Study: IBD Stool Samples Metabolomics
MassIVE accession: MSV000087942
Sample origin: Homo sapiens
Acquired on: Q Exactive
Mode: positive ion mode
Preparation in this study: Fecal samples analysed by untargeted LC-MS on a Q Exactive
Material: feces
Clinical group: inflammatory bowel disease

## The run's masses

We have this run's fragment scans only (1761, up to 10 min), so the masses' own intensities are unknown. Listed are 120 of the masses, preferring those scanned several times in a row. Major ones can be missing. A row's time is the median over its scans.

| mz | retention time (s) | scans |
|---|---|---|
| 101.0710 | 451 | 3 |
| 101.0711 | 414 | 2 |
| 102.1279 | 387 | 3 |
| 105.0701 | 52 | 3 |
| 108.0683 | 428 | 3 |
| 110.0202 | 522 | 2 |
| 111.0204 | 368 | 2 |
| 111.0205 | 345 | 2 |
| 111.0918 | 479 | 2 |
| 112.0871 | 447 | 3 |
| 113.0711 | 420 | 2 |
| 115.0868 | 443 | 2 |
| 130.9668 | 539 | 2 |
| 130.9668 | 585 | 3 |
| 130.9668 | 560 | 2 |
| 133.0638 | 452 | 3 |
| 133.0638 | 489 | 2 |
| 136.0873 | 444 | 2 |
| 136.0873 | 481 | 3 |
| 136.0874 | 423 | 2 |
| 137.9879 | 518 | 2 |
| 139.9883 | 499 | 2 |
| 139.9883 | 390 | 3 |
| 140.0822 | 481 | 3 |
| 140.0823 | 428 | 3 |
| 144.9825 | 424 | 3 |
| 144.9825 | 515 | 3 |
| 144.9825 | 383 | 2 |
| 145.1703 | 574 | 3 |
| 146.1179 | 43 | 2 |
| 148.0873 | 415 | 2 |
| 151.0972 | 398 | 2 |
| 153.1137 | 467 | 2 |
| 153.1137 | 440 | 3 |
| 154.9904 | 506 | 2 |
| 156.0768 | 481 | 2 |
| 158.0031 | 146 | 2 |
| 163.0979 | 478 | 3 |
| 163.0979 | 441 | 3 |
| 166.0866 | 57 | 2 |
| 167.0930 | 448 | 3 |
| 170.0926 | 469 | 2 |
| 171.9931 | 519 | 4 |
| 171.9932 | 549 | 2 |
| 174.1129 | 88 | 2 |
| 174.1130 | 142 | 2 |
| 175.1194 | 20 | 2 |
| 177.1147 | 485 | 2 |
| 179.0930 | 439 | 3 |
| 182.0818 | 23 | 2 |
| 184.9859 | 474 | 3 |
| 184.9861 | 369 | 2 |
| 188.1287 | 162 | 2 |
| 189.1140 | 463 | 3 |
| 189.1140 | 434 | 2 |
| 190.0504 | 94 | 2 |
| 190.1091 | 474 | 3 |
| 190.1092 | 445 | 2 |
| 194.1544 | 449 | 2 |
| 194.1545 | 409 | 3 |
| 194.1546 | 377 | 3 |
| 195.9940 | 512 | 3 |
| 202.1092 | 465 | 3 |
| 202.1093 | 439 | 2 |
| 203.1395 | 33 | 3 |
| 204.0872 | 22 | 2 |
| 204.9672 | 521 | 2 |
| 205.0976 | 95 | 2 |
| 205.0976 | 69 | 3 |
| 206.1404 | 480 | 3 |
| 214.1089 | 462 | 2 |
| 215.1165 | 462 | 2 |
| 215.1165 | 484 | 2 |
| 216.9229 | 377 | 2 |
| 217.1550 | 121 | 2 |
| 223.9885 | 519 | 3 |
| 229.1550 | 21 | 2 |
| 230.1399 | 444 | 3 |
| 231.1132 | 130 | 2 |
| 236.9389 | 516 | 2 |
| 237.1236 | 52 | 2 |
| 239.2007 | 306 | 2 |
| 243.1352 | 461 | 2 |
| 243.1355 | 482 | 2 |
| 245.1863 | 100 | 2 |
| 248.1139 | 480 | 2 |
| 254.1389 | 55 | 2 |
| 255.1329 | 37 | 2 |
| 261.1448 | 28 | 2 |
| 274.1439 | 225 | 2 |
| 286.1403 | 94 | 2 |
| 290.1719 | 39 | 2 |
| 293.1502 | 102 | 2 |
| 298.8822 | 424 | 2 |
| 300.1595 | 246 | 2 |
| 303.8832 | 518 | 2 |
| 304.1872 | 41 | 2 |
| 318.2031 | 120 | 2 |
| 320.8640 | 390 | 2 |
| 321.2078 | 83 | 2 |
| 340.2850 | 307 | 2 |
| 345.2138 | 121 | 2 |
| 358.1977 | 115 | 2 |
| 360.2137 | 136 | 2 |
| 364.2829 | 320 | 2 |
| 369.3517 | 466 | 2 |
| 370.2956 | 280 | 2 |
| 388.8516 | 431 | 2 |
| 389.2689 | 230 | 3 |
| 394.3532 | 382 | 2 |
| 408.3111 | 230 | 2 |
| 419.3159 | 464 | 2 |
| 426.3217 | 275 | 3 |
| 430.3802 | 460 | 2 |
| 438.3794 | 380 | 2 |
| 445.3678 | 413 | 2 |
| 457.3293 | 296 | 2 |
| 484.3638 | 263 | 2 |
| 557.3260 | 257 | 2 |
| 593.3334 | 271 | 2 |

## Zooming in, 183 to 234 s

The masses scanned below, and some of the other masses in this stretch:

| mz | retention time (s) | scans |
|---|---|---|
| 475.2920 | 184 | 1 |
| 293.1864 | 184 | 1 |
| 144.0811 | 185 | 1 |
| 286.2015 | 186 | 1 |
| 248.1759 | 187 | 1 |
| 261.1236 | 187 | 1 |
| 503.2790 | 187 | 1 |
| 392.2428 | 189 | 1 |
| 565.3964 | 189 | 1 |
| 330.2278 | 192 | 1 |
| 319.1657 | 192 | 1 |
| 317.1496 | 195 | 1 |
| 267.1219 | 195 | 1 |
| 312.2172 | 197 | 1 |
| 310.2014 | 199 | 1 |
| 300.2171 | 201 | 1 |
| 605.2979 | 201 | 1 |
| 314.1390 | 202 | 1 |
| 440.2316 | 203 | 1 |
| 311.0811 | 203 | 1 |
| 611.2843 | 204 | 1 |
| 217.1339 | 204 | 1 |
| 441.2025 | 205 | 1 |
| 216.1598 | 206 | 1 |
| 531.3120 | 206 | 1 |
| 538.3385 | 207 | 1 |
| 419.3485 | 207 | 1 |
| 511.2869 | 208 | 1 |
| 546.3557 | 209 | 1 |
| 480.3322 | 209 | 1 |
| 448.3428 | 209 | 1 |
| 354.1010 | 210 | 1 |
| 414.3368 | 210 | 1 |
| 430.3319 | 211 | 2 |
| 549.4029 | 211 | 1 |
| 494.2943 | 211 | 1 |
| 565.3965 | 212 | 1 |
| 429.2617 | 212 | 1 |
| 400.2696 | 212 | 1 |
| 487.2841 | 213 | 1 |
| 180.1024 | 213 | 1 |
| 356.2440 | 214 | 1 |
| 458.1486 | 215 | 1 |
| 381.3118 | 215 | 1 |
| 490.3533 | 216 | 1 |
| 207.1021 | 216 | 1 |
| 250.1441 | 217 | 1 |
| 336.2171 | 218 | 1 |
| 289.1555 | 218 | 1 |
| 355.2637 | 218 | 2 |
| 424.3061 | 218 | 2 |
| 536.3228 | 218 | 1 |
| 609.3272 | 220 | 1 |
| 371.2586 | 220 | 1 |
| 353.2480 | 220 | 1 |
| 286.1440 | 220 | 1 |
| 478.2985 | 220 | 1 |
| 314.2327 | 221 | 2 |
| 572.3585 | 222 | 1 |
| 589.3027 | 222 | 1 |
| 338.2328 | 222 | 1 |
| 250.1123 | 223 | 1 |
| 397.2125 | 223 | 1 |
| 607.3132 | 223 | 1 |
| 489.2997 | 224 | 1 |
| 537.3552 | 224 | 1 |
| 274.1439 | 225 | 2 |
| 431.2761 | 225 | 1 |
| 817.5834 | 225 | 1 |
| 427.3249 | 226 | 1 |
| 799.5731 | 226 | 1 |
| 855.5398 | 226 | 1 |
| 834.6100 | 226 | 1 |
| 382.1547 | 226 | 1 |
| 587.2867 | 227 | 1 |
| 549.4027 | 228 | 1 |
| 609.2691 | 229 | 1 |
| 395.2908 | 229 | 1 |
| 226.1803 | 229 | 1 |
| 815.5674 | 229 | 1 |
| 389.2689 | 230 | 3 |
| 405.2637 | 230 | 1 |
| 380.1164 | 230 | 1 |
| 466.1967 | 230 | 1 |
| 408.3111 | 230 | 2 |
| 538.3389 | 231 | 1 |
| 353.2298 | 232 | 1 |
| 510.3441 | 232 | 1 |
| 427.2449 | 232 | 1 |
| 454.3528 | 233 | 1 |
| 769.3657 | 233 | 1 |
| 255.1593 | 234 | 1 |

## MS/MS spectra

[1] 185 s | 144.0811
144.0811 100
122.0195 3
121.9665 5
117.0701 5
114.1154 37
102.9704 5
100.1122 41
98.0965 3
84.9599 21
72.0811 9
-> Best ion formula, uncertain: C10H10N+. Possibly formed in the source.

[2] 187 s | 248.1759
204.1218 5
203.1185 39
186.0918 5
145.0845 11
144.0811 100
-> Tentatively tryptamine-C4:0, CCCC(=O)NCCc1c[nH]c2ccccc12 or a related isomer (C14H18N2O, [M+NH4]+). Confidence 0.66. Likely class: Indoles and derivatives.
Structure candidates for C14H18N2O [M+NH4]+, most likely first: tryptamine-C4:0, CCCC(=O)NCCc1c[nH]c2ccccc12 0.19 | none of these 0.81
Peaks: 144.0811 C10H10N+ | 203.1185 C12H15N2O+ loss of C2H7N

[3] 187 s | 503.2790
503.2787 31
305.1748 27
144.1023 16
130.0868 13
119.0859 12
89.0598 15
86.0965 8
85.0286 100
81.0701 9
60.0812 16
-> Small ions: 144.1023 C7H14NO2+, 130.0868 C6H12NO2+, 119.0859 C9H11+, 89.0598 C4H9O2+, 86.0965 C5H12N+, 85.0286 C4H5O2+, 81.0701 C6H9+, 60.0812 C3H10N+. Candidate ion formulas, none certain: C24H43N2O7S+ 0.32. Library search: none.

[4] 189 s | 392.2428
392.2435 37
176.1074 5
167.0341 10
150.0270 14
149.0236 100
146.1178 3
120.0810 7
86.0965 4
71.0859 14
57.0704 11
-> Best ion formula, uncertain: C22H34NO5+. A better scan would help confirm this. Confidence 0.89.
Peaks: 57.0704 C4H9+ | 71.0859 C5H11+ | 86.0965 C5H12N+ | 120.0810 C8H10N+ | 149.0236 C8H5O3+ | 167.0341 C8H7O4+ | 176.1074 C11H14NO+ | 392.2435 C22H34NO5+ precursor

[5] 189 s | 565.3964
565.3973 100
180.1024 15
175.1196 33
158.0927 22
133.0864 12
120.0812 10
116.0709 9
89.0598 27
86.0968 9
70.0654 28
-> Best ion formula, uncertain: C30H53N4O6+. Confidence 0.56.
Peaks: 70.0654 C4H8N+ | 86.0968 C5H12N+ | 116.0709 C5H10NO2+ | 120.0812 C8H10N+ | 158.0927 C6H12N3O2+ | 175.1196 C6H15N4O2+ | 180.1024 C10H14NO2+ | 565.3973 C30H53N4O6+ precursor

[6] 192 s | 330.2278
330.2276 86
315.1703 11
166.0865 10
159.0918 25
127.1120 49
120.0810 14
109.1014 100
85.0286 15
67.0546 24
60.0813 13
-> Ion C17H32NO5+, likely [M+H]+ of C17H31NO5; structure open. Confidence 0.87.
Peaks: 60.0813 C3H10N+ | 67.0546 C5H7+ | 85.0286 C4H5O2+ | 109.1014 C8H13+ | 120.0810 C8H10N+ | 127.1120 C8H15O+ | 166.0865 C9H12NO2+ | 330.2276 C17H32NO5+ precursor

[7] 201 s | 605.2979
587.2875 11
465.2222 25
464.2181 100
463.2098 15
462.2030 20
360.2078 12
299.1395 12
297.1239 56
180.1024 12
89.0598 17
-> Ion C33H41N4O7+, likely [M+H]+ of C33H40N4O7; structure open. Confidence 0.87. Likely class: Tetrapyrroles and derivatives.
Peaks: 180.1024 C10H14NO2+ | 297.1239 C17H17N2O3+ | 299.1395 C17H19N2O3+ | 360.2078 C23H26N3O+ | 462.2030 C26H28N3O5+ | 463.2098 C26H29N3O5+• | 464.2181 C26H30N3O5+ | 587.2875 C33H39N4O6+ loss of H2O

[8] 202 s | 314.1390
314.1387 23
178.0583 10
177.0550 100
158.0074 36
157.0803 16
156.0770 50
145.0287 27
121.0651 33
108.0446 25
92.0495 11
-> [M+H]+ of C18H19NO4; best candidate, uncertain: feruloyltyramine, COc1cc(C=CC(=O)NCCc2ccc(O)cc2)ccc1O. Confidence 0.58.
Structure candidates for C18H19NO4 [M+H]+, most likely first: feruloyltyramine, COc1cc(C=CC(=O)NCCc2ccc(O)cc2)ccc1O 0.58 | COc1ccc(C=CC(=O)NCCc2ccc(O)cc2)cc1O 0.03 | none of these 0.39
Peaks: 92.0495 C6H6N+ | 108.0446 C6H6NO+ | 121.0651 C8H9O+ | 145.0287 C9H5O2+ | 177.0550 C10H9O3+ | 314.1387 C18H20NO4+ precursor

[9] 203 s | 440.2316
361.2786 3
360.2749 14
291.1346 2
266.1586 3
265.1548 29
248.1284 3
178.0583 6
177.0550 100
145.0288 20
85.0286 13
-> Ion C19H38NO8S+, likely [M+H]+ of C19H37NO8S; structure open. Confidence 0.81. Likely class: Fatty Acyls. A better scan would help confirm this.
Structure candidates for C19H37NO8S [M+H]+, most likely first: C[N+](C)(C)CC(CC(=O)[O-])OC(=O)CCCCCCCCCCCOS(=O)(=O)O (in silico) 0.10 | CC(CCCCCCCCCC(=O)OC(CC(=O)[O-])C[N+](C)(C)C)OS(=O)(=O)O (in silico) 0.04 | none of these 0.86
Peaks: 85.0286 C4H5O2+ | 145.0288 C9H5O2+ | 177.0550 C10H9O3+ | 360.2749 C19H38NO5+ loss of SO3

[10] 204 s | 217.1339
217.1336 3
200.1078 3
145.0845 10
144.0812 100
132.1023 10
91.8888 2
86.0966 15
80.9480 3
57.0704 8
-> Tentatively C3:0 Tryptamine, CCC(=O)NCCc1c[nH]c2ccccc12 or a related isomer (C13H16N2O, [M+H]+). Confidence 0.62. Likely class: Indoles and derivatives.
Structure candidates for C13H16N2O [M+H]+, most likely first: C3:0 Tryptamine, CCC(=O)NCCc1c[nH]c2ccccc12 0.27 | none of these 0.73
Peaks: 57.0704 C4H9+ | 86.0966 C5H12N+ | 144.0812 C10H10N+ loss of C3H7NO | 217.1336 C13H17N2O+ precursor

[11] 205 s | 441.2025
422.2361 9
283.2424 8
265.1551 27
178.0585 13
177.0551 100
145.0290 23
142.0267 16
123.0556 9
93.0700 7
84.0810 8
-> [M+H]+ of C24H28N2O6; best candidate, uncertain: Diferuloyl putrescine, COc1cc(C=CC(=O)NCCCCNC(=O)C=Cc2ccc(O)c(OC)c2)ccc1O. Confidence 0.55.
Structure candidates for C24H28N2O6 [M+H]+, most likely first: Diferuloyl putrescine, COc1cc(C=CC(=O)NCCCCNC(=O)C=Cc2ccc(O)c(OC)c2)ccc1O 0.55 | COc1cc(C=CC(=O)NCCC(O)CCNC(=O)C=Cc2ccc(O)cc2)ccc1O 0.14 | COc1cc(C=CC(=O)N(CCCCN)C(=O)C=Cc2ccc(O)c(OC)c2)ccc1O 0.09 | none of these 0.22
Peaks: 84.0810 C5H10N+ | 93.0700 C7H9+ | 123.0556 C6H7N2O+ | 142.0267 C6H6O4+• | 145.0290 C9H5O2+ | 177.0551 C10H9O3+ | 265.1551 C14H21N2O3+

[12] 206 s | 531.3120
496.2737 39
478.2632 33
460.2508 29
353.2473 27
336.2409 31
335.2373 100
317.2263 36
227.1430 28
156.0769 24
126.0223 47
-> Best ion formula, uncertain: C26H47N2O7S+. Confidence 0.67. Likely class: Steroids and steroid derivatives.
Structure candidates for C26H43NO7S [M+NH4]+, most likely first: CC(CCC(=O)NCCS(=O)(=O)O)C1CCC2C3C(=O)C(O)C4CC(O)CCC4(C)C3CCC12C (in silico) 0.14 | none of these 0.86
Peaks: 126.0223 C2H8NO3S+ | 227.1430 C16H19O+ | 460.2508 C26H38NO4S+ | 478.2632 C26H40NO5S+ loss of 2 H2O + NH3 | 496.2737 C26H42NO6S+ loss of H2O + NH3

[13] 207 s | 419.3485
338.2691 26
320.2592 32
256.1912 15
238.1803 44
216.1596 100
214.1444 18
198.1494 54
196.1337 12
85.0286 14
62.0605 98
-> Small ions: 85.0286 C4H5O2+, 62.0605 C2H8NO+. Candidate ion formulas, none certain: C22H47N2O5+ 0.11. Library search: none.

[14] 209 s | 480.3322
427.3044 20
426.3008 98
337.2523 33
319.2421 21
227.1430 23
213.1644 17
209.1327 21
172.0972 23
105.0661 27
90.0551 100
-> [M+H]+ of C27H45NO6; probably Ala-CA, CC(NC(=O)CCC(C)C1CCC2C3C(O)CC4CC(O)CCC4(C)C3CC(O)C12C)C(=O)O or a near isomer. Confidence 0.88. Likely class: Steroids and steroid derivatives.
Structure candidates for C27H45NO6 [M+H]+, most likely first: Ala-CA, CC(NC(=O)CCC(C)C1CCC2C3C(O)CC4CC(O)CCC4(C)C3CC(O)C12C)C(=O)O 0.08 | CC(CCC(=O)NCCC(=O)O)C1CCC2C3C(O)CC4CC(O)CCC4(C)C3CC(O)C12C 0.03 | none of these 0.89
Peaks: 90.0551 C3H8NO2+ | 172.0972 C8H14NO3+ | 209.1327 C16H17+ | 213.1644 C16H21+ | 227.1430 C16H19O+ | 319.2421 C24H31+ | 337.2523 C24H33O+ | 426.3008 C27H40NO3+ loss of 3 H2O

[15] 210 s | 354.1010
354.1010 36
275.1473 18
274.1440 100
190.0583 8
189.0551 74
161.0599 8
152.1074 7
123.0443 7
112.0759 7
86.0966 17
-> Ion C16H20NO6S+, likely [M+H]+ of C16H19NO6S; structure open. Confidence 0.99.
Structure candidates for C16H19NO6S [M+H]+, most likely first: O=C(C=CC=Cc1ccc(OS(=O)(=O)O)c(O)c1)N1CCCCC1 (in silico) 0.06 | O=C(C=CC=Cc1ccc(O)c(OS(=O)(=O)O)c1)N1CCCCC1 (in silico) 0.05 | none of these 0.89
Peaks: 86.0966 C5H12N+ | 112.0759 C6H10NO+ | 123.0443 C7H7O2+ | 152.1074 C9H14NO+ | 161.0599 C10H9O2+ | 189.0551 C11H9O3+ | 274.1440 C16H20NO3+ loss of SO3 | 354.1010 C16H20NO6S+ precursor

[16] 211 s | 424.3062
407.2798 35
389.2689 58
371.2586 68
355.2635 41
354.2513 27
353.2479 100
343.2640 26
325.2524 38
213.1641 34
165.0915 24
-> Likely 3-alpha-7-beta-12-keto, CC(CCC(=O)O)C1CCC2C3C(O)CC4CC(O)CCC4(C)C3CC(=O)C12C (C24H38O5, [M+NH4]+). Confidence 0.72. Likely class: Steroids and steroid derivatives.
Structure candidates for C24H38O5 [M+NH4]+, most likely first: 3-alpha-7-beta-12-keto, CC(CCC(=O)O)C1CCC2C3C(O)CC4CC(O)CCC4(C)C3CC(=O)C12C 0.72 | CC(CCC(=O)O)C1CCC2C3CCC4CC(O)CCC4(C)C3C(O)C(=O)C12C 0.07 | CC(CCC(=O)O)C1CCC2C3CCC4CC(O)CCC4(C)C3CC(=O)OC12C 0.05 | CC(CCC(=O)O)C1CCC2C3CC(O)C4CC(O)CCC4(C)C3CC(=O)C12C 0.03 | none of these 0.13
Peaks: 165.0915 C10H13O2+ | 213.1641 C16H21+ | 325.2524 C23H33O+ | 343.2640 C23H35O2+ | 353.2479 C24H33O2+ | 371.2586 C24H35O3+ loss of 2 H2O + NH3 | 389.2689 C24H37O4+ loss of H2O + NH3 | 407.2798 C24H39O5+ loss of NH3

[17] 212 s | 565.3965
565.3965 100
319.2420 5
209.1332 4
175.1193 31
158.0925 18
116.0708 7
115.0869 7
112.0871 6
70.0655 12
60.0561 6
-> Arg-CA, C30H52N4O6, [M+H]+, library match (level 2). SMILES CC(CCC(=O)NC(CCCN=C(N)N)C(=O)O)C1CCC2C3C(O)CC4CC(O)CCC4(C)C3CC(O)C12C.
Peaks: 70.0655 C4H8N+ | 112.0871 C5H10N3+ | 115.0869 C5H11N2O+ | 116.0708 C5H10NO2+ | 158.0925 C6H12N3O2+ from *C(CCCN=C(N)N)C(=O)O | 175.1193 C6H15N4O2+ from *NC(CCCN=C(N)N)C(=O)O | 209.1332 C16H17+ | 565.3965 C30H53N4O6+ precursor

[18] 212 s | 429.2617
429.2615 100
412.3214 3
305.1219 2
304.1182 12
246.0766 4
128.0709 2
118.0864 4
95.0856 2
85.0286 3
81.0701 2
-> Small ions: 128.0709 C6H10NO2+, 118.0864 C5H12NO2+, 95.0856 C7H11+, 85.0286 C4H5O2+, 81.0701 C6H9+. No formula scored well. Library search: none.

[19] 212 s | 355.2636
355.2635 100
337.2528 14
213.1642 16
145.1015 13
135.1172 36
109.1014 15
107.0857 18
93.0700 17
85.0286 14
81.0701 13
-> Composition C24H35O2+; not identified further. Confidence 0.99. Likely class: Steroids and steroid derivatives. Possibly formed in the source.
Peaks: 81.0701 C6H9+ | 85.0286 C4H5O2+ | 93.0700 C7H9+ | 107.0857 C8H11+ | 109.1014 C8H13+ | 135.1172 C10H15+ | 145.1015 C11H13+ | 213.1642 C16H21+ | 337.2528 C24H33O+ loss of H2O | 355.2635 C24H35O2+ precursor

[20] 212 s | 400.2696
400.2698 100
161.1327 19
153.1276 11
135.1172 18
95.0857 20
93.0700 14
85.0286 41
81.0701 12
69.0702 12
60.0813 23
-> Lipid: CAR 14:2;O2 (C21H37NO6, [M+H]+).
Peaks: 60.0813 C3H10N+ | 69.0702 C5H9+ | 81.0701 C6H9+ | 85.0286 C4H5O2+ | 93.0700 C7H9+ | 95.0857 C7H11+ | 135.1172 C10H15+ | 153.1276 C10H17O+ | 161.1327 C12H17+ | 400.2698 C21H38NO6+ precursor

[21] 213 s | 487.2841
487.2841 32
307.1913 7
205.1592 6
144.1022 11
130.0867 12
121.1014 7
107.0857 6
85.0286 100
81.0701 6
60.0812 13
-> Candidate ion formulas, none certain: C24H43N2O6S+ 0.60. If C24H43N2O6S+: assigned product ions: 307.1913 C18H27O4+, 205.1592 C14H21O+, 144.1022 C7H14NO2+, 130.0867 C6H12NO2+, 121.1014 C9H13+, 107.0857 C8H11+, 85.0286 C4H5O2+, 81.0701 C6H9+, 60.0812 C3H10N+. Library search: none.

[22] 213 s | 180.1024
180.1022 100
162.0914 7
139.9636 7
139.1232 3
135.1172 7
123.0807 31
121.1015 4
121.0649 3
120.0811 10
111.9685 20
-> Composition C10H14NO2+; not identified further. Confidence 1.00.
Peaks: 120.0811 C8H10N+ loss of C2H4O2 | 121.0649 C8H9O+ loss of C2H5NO | 121.1015 C9H13+ loss of CHNO2 | 123.0807 C8H11O+ loss of C2H3NO | 162.0914 C10H12NO+ loss of H2O | 180.1022 C10H14NO2+ precursor

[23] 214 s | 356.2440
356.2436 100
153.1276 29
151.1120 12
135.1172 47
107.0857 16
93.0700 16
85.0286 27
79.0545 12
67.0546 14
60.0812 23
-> CAR 12:2;O, C19H33NO5, [M+H]+; acylcarnitine by its class-specific fragments.
Peaks: 60.0812 C3H10N+ | 67.0546 C5H7+ | 79.0545 C6H7+ | 85.0286 C4H5O2+ | 93.0700 C7H9+ | 107.0857 C8H11+ | 135.1172 C10H15+ | 151.1120 C10H15O+ | 153.1276 C10H17O+ | 356.2436 C19H34NO5+ precursor

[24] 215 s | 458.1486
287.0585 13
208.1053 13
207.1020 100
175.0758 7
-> Ion C20H28NO9S+, likely [M+NH4]+ of C20H24O9S; structure open. Confidence 0.81.
Peaks: 175.0758 C11H11O2+ | 207.1020 C12H15O3+ | 287.0585 C12H15O6S+

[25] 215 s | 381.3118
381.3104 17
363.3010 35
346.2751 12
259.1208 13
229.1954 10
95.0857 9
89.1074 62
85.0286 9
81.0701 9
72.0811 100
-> Ion C22H41N2O3+, likely [M+H]+ of C22H40N2O3; structure open. Confidence 0.80.
Structure candidates for C22H40N2O3 [M+H]+, most likely first: CCCCCC(O)C=CC1CCC(=O)C1CCCCC(=O)NCCCCN (in silico) 0.11 | none of these 0.89
Peaks: 72.0811 C4H10N+ | 81.0701 C6H9+ | 85.0286 C4H5O2+ | 89.1074 C4H13N2+ | 95.0857 C7H11+ | 346.2751 C22H36NO2+ loss of H2O + NH3 | 363.3010 C22H39N2O2+ loss of H2O | 381.3104 C22H41N2O3+ precursor

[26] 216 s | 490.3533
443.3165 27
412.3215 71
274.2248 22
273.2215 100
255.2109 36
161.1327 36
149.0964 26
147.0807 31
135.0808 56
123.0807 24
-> Composition C29H48NO5+; not identified further. Confidence 0.97. Likely class: Steroids and steroid derivatives.
Peaks: 123.0807 C8H11O+ | 135.0808 C9H11O+ | 147.0807 C10H11O+ | 149.0964 C10H13O+ | 161.1327 C12H17+ | 255.2109 C19H27+ | 273.2215 C19H29O+ | 412.3215 C27H42NO2+ loss of C2H6O3 | 443.3165 C28H43O4+ loss of CH5NO

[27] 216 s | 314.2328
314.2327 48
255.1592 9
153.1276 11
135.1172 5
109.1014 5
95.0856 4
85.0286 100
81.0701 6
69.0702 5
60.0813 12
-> acylcarnitine; CAR 10:1; C17H31NO4; [M+H]+.
Peaks: 60.0813 C3H10N+ | 69.0702 C5H9+ | 81.0701 C6H9+ | 85.0286 C4H5O2+ | 109.1014 C8H13+ | 135.1172 C10H15+ | 153.1276 C10H17O+ | 255.1592 C14H23O4+ loss of C3H9N | 314.2327 C17H32NO4+ precursor

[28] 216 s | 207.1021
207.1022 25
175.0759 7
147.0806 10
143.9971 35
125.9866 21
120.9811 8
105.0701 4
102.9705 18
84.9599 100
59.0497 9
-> Probably not a sample metabolite as such: calcium adduct ion, CaC6H19N2O3+. Confidence 0.75.

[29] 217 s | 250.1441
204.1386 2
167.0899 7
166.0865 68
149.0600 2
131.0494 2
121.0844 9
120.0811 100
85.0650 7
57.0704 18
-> Composition C14H20NO3+; not identified further. Confidence 1.00. Likely class: Carboxylic acids and derivatives.
Peaks: 57.0704 C4H9+ | 85.0650 C5H9O+ | 120.0811 C8H10N+ | 166.0865 C9H12NO2+ loss of C5H8O

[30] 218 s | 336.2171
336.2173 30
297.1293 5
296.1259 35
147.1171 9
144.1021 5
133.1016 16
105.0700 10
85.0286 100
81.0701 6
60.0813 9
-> Composition C19H30NO4+; not identified further. Confidence 0.95. Likely class: Fatty Acyls.
Peaks: 60.0813 C3H10N+ | 81.0701 C6H9+ | 85.0286 C4H5O2+ | 105.0700 C8H9+ | 133.1016 C10H13+ | 144.1021 C7H14NO2+ | 147.1171 C11H15+ | 336.2173 C19H30NO4+ precursor

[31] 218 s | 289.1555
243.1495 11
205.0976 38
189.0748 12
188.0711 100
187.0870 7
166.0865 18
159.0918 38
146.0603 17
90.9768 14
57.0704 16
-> Tentative: Trp-C5:0 (C16H20N2O3, [M+H]+), CCCCC(=O)NC(Cc1c[nH]c2ccccc12)C(=O)O, or a close isomer.
Peaks: 57.0704 C4H9+ | 146.0603 C9H8NO+ | 159.0918 C10H11N2+ | 187.0870 C11H11N2O+ | 188.0711 C11H10NO2+ | 205.0976 C11H13N2O2+ loss of C5H8O | 243.1495 C15H19N2O+ loss of CH2O2

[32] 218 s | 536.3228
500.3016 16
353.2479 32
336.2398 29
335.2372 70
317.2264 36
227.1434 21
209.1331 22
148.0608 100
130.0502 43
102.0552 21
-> Ion C29H46NO8+, likely [M+H]+ of C29H45NO8; structure open. Confidence 0.91. Likely class: Steroids and steroid derivatives.
Peaks: 102.0552 C4H8NO2+ | 130.0502 C5H8NO3+ | 148.0608 C5H10NO4+ | 209.1331 C16H17+ | 227.1434 C16H19O+ | 353.2479 C24H33O2+ | 500.3016 C29H42NO6+ loss of 2 H2O

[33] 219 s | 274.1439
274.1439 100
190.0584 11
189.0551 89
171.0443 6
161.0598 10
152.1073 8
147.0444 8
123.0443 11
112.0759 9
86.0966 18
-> Composition C16H20NO3+; not identified further. Confidence 1.00.
Peaks: 86.0966 C5H12N+ | 112.0759 C6H10NO+ | 123.0443 C7H7O2+ | 147.0444 C9H7O2+ | 152.1073 C9H14NO+ | 161.0598 C10H9O2+ | 171.0443 C11H7O2+ | 189.0551 C11H9O3+ loss of C5H11N | 274.1439 C16H20NO3+ precursor

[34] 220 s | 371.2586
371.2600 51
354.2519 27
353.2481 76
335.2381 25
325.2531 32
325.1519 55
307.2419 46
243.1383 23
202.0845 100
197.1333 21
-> Elutes with scan 16, and together they fit one molecule, C24H38O5, as [M+NH4]+ there and [M+H-2H2O]+ here. So this ion is probably C24H35O3+.
Structure candidates, most likely first: 3,12-Diketocholanic acid, CC(CCC(=O)O)C1CCC2C3CCC4CC(=O)CCC4(C)C3CC(=O)C12C as [M+H-H2O]+ 0.16 | 3-alpha-7-beta-12-keto, CC(CCC(=O)O)C1CCC2C3C(O)CC4CC(O)CCC4(C)C3CC(=O)C12C as [M+H-2H2O]+ 0.10 | 7,12-Dioxo-5beta-cholan-24-oic acid, CC(CCC(=O)O)C1CCC2C3C(=O)CC4CCCCC4(C)C3CC(=O)C12C as [M+H-H2O]+ 0.04 | none of these 0.70
Peaks: 197.1333 C15H17+ | 243.1383 C16H19O2+ | 307.2419 C23H31+ loss of CH2O2 + H2O | 325.2531 C23H33O+ loss of CH2O2 | 335.2381 C24H31O+ loss of 2 H2O | 353.2481 C24H33O2+ loss of H2O | 371.2600 C24H35O3+ precursor

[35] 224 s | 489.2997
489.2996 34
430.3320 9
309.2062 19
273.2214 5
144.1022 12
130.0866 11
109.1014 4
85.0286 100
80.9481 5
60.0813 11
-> Small ions: 144.1022 C7H14NO2+, 130.0866 C6H12NO2+, 85.0286 C4H5O2+, 60.0813 C3H10N+. Candidate ion formulas, none certain: C24H45N2O6S+ 0.25. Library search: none.

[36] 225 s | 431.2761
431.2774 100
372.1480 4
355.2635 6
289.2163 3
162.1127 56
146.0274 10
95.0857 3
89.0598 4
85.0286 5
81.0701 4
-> Best ion formula, uncertain: C24H40NaO5+. Another ion of the same compound would help confirm this.

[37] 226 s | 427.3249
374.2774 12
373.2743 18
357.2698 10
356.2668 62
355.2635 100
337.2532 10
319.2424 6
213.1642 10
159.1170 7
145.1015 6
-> Ion C24H44NO5+, likely [M+NH4]+ of C24H40O5; structure open. What was isolated is the M+1 isotope of that ion. Confidence 0.84.

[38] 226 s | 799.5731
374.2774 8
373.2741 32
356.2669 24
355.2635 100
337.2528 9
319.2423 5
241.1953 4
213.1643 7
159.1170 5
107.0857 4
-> Best ion formula, uncertain: C48H79O9+. Another ion of the same compound would help confirm this. Confidence 0.76.
Peaks: 107.0857 C8H11+ | 159.1170 C12H15+ | 213.1643 C16H21+ | 241.1953 C18H25+ | 319.2423 C24H31+ | 337.2528 C24H33O+ | 355.2635 C24H35O2+ | 373.2741 C24H37O3+

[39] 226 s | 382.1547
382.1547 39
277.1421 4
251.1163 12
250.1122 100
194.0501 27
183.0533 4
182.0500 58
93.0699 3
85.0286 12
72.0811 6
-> Likely CSc1nc(NCC=C(C)C)c2ncn(C3OC(CO)C(O)C3O)c2n1 (C16H23N5O4S, [M+H]+). Confidence 0.73.
Structure candidates for C16H23N5O4S [M+H]+, most likely first: CSc1nc(NCC=C(C)C)c2ncn(C3OC(CO)C(O)C3O)c2n1 0.73 | none of these 0.27
Peaks: 72.0811 C4H10N+ | 85.0286 C4H5O2+ | 182.0500 C6H8N5S+ | 194.0501 C7H8N5S+ | 250.1122 C11H16N5S+ from *n1cnc2c(NCC=C(C)C)nc(SC)nc21 | 382.1547 C16H24N5O4S+ precursor

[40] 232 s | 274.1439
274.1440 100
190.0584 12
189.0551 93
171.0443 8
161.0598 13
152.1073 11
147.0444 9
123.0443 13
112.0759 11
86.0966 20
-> [M+H]+ of C16H19NO3; best candidate, uncertain: O=C(C=CC=Cc1ccc(O)c(O)c1)N1CCCCC1. Confidence 0.66. Likely class: Piperidines.
Structure candidates for C16H19NO3 [M+H]+, most likely first: O=C(C=CC=Cc1ccc(O)c(O)c1)N1CCCCC1 0.66 | none of these 0.34
Peaks: 86.0966 C5H12N+ | 112.0759 C6H10NO+ | 123.0443 C7H7O2+ | 147.0444 C9H7O2+ | 152.1073 C9H14NO+ | 161.0598 C10H9O2+ | 171.0443 C11H7O2+ | 189.0551 C11H9O3+ loss of C5H11N | 274.1440 C16H20NO3+ precursor

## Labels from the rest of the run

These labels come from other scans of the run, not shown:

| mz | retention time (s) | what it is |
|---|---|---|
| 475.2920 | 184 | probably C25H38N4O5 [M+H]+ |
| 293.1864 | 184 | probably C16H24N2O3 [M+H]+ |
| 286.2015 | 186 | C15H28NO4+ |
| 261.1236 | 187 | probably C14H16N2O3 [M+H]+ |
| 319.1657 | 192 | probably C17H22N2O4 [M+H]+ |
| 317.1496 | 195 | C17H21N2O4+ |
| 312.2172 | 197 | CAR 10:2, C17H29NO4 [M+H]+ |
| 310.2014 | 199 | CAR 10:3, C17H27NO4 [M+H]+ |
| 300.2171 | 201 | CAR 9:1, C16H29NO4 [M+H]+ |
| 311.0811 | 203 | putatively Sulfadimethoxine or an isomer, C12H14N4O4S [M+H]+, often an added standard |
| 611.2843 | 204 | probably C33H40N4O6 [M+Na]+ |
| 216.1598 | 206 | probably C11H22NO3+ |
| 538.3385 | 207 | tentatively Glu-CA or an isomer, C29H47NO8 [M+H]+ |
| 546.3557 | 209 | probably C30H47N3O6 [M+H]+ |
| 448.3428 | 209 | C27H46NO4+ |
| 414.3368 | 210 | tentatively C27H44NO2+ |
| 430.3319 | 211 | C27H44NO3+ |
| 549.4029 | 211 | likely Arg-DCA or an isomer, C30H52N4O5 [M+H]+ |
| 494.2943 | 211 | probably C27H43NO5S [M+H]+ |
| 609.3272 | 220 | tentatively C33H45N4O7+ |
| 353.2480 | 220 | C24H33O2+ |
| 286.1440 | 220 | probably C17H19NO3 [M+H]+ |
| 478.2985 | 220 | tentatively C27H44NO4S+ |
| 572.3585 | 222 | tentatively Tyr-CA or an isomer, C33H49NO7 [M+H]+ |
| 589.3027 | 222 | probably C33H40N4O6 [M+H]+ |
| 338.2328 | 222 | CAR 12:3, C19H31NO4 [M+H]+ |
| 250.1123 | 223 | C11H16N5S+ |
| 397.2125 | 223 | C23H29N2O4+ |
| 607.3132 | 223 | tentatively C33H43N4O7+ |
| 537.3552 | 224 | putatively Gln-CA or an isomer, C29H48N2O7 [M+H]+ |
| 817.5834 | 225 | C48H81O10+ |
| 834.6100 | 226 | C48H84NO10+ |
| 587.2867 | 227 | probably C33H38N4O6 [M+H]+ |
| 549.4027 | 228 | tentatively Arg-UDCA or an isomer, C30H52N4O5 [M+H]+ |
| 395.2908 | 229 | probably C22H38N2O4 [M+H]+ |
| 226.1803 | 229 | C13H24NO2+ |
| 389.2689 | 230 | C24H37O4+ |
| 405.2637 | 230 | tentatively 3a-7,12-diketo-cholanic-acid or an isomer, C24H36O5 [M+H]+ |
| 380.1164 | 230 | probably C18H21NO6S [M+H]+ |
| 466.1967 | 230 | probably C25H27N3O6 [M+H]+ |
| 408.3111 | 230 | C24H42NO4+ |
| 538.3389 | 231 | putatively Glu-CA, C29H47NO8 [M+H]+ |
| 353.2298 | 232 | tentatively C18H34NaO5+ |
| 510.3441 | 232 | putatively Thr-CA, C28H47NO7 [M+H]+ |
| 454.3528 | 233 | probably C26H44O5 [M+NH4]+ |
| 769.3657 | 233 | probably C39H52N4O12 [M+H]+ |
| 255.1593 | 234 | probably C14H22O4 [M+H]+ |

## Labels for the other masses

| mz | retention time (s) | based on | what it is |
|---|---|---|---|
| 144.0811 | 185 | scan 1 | tentatively C10H10N+ |
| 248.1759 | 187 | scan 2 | tentatively tryptamine-C4:0 or an isomer, C14H18N2O [M+NH4]+ |
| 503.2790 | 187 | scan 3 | unassigned |
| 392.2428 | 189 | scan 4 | tentatively C22H34NO5+ |
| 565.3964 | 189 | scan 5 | tentatively C30H53N4O6+ |
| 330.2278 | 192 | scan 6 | probably C17H31NO5 [M+H]+ |
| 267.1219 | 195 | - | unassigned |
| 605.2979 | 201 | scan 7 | probably C33H40N4O7 [M+H]+ |
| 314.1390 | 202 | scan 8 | tentatively feruloyltyramine, C18H19NO4 [M+H]+ |
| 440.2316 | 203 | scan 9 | probably C19H37NO8S [M+H]+ |
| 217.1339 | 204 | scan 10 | tentatively C3:0 Tryptamine or an isomer, C13H16N2O [M+H]+ |
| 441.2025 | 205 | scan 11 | tentatively Diferuloyl putrescine, C24H28N2O6 [M+H]+ |
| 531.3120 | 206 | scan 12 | tentatively C26H47N2O7S+ |
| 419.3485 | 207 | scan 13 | unassigned |
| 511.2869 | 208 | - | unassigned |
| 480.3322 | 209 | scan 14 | likely Ala-CA or an isomer, C27H45NO6 [M+H]+ |
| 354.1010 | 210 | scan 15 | probably C16H19NO6S [M+H]+ |
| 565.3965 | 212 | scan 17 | putatively Arg-CA, C30H52N4O6 [M+H]+ |
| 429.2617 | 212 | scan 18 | unassigned |
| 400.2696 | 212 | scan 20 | CAR 14:2;O2, C21H37NO6 [M+H]+ |
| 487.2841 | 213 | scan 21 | unassigned |
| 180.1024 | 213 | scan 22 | C10H14NO2+ |
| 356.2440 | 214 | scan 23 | CAR 12:2;O, C19H33NO5 [M+H]+ |
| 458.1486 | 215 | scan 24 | probably C20H24O9S [M+NH4]+ |
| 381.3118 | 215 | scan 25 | probably C22H40N2O3 [M+H]+ |
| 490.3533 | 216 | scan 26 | C29H48NO5+ |
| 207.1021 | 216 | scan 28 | probably a calcium adduct ion |
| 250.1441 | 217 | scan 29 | C14H20NO3+ |
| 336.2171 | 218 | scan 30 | C19H30NO4+ |
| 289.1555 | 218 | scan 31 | tentatively Trp-C5:0 or an isomer, C16H20N2O3 [M+H]+ |
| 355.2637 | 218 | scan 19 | C24H35O2+ |
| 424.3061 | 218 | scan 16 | likely 3-alpha-7-beta-12-keto, C24H38O5 [M+NH4]+ |
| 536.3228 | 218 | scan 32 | probably C29H45NO8 [M+H]+ |
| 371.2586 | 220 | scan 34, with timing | probably [M+H-2H2O]+ of the molecule that gives 424.3061 (likely 3-alpha-7-beta-12-keto) |
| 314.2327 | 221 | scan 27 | CAR 10:1, C17H31NO4 [M+H]+ |
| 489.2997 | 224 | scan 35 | unassigned |
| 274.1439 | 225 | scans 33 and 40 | tentatively O=C(C=CC=Cc1ccc(O)c(O)c1)N1CCCCC1, C16H19NO3 [M+H]+ |
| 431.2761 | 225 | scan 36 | tentatively C24H40NaO5+ |
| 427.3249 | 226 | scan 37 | perhaps an isotope peak of C24H44NO5+ |
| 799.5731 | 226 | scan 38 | tentatively C48H79O9+ |
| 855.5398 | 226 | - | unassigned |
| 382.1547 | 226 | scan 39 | likely CSc1nc(NCC=C(C)C)c2ncn(C3OC(CO)C(O)C3O)c2n1, C16H23N5O4S [M+H]+ |
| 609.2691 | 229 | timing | probably [M+Na]+ of the molecule that gives 587.2867 (C33H38N4O6) |
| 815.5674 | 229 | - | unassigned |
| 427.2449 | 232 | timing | probably [M+Na]+ of the molecule that gives 405.2637 (tentatively 3a-7,12-diketo-cholanic-acid or an isomer) |

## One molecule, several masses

- At 218 s, 2 masses probably come from one molecule, likely 3-alpha-7-beta-12-keto (C24H38O5): 424.3061 [M+NH4]+ and 371.2586 [M+H-2H2O]+.
- At 227 s, 2 masses probably come from one molecule, C33H38N4O6: 587.2867 [M+H]+ and 609.2691 [M+Na]+.
- At 230 s, 2 masses probably come from one molecule, tentatively 3a-7,12-diketo-cholanic-acid or an isomer (C24H36O5): 405.2637 [M+H]+ and 427.2449 [M+Na]+.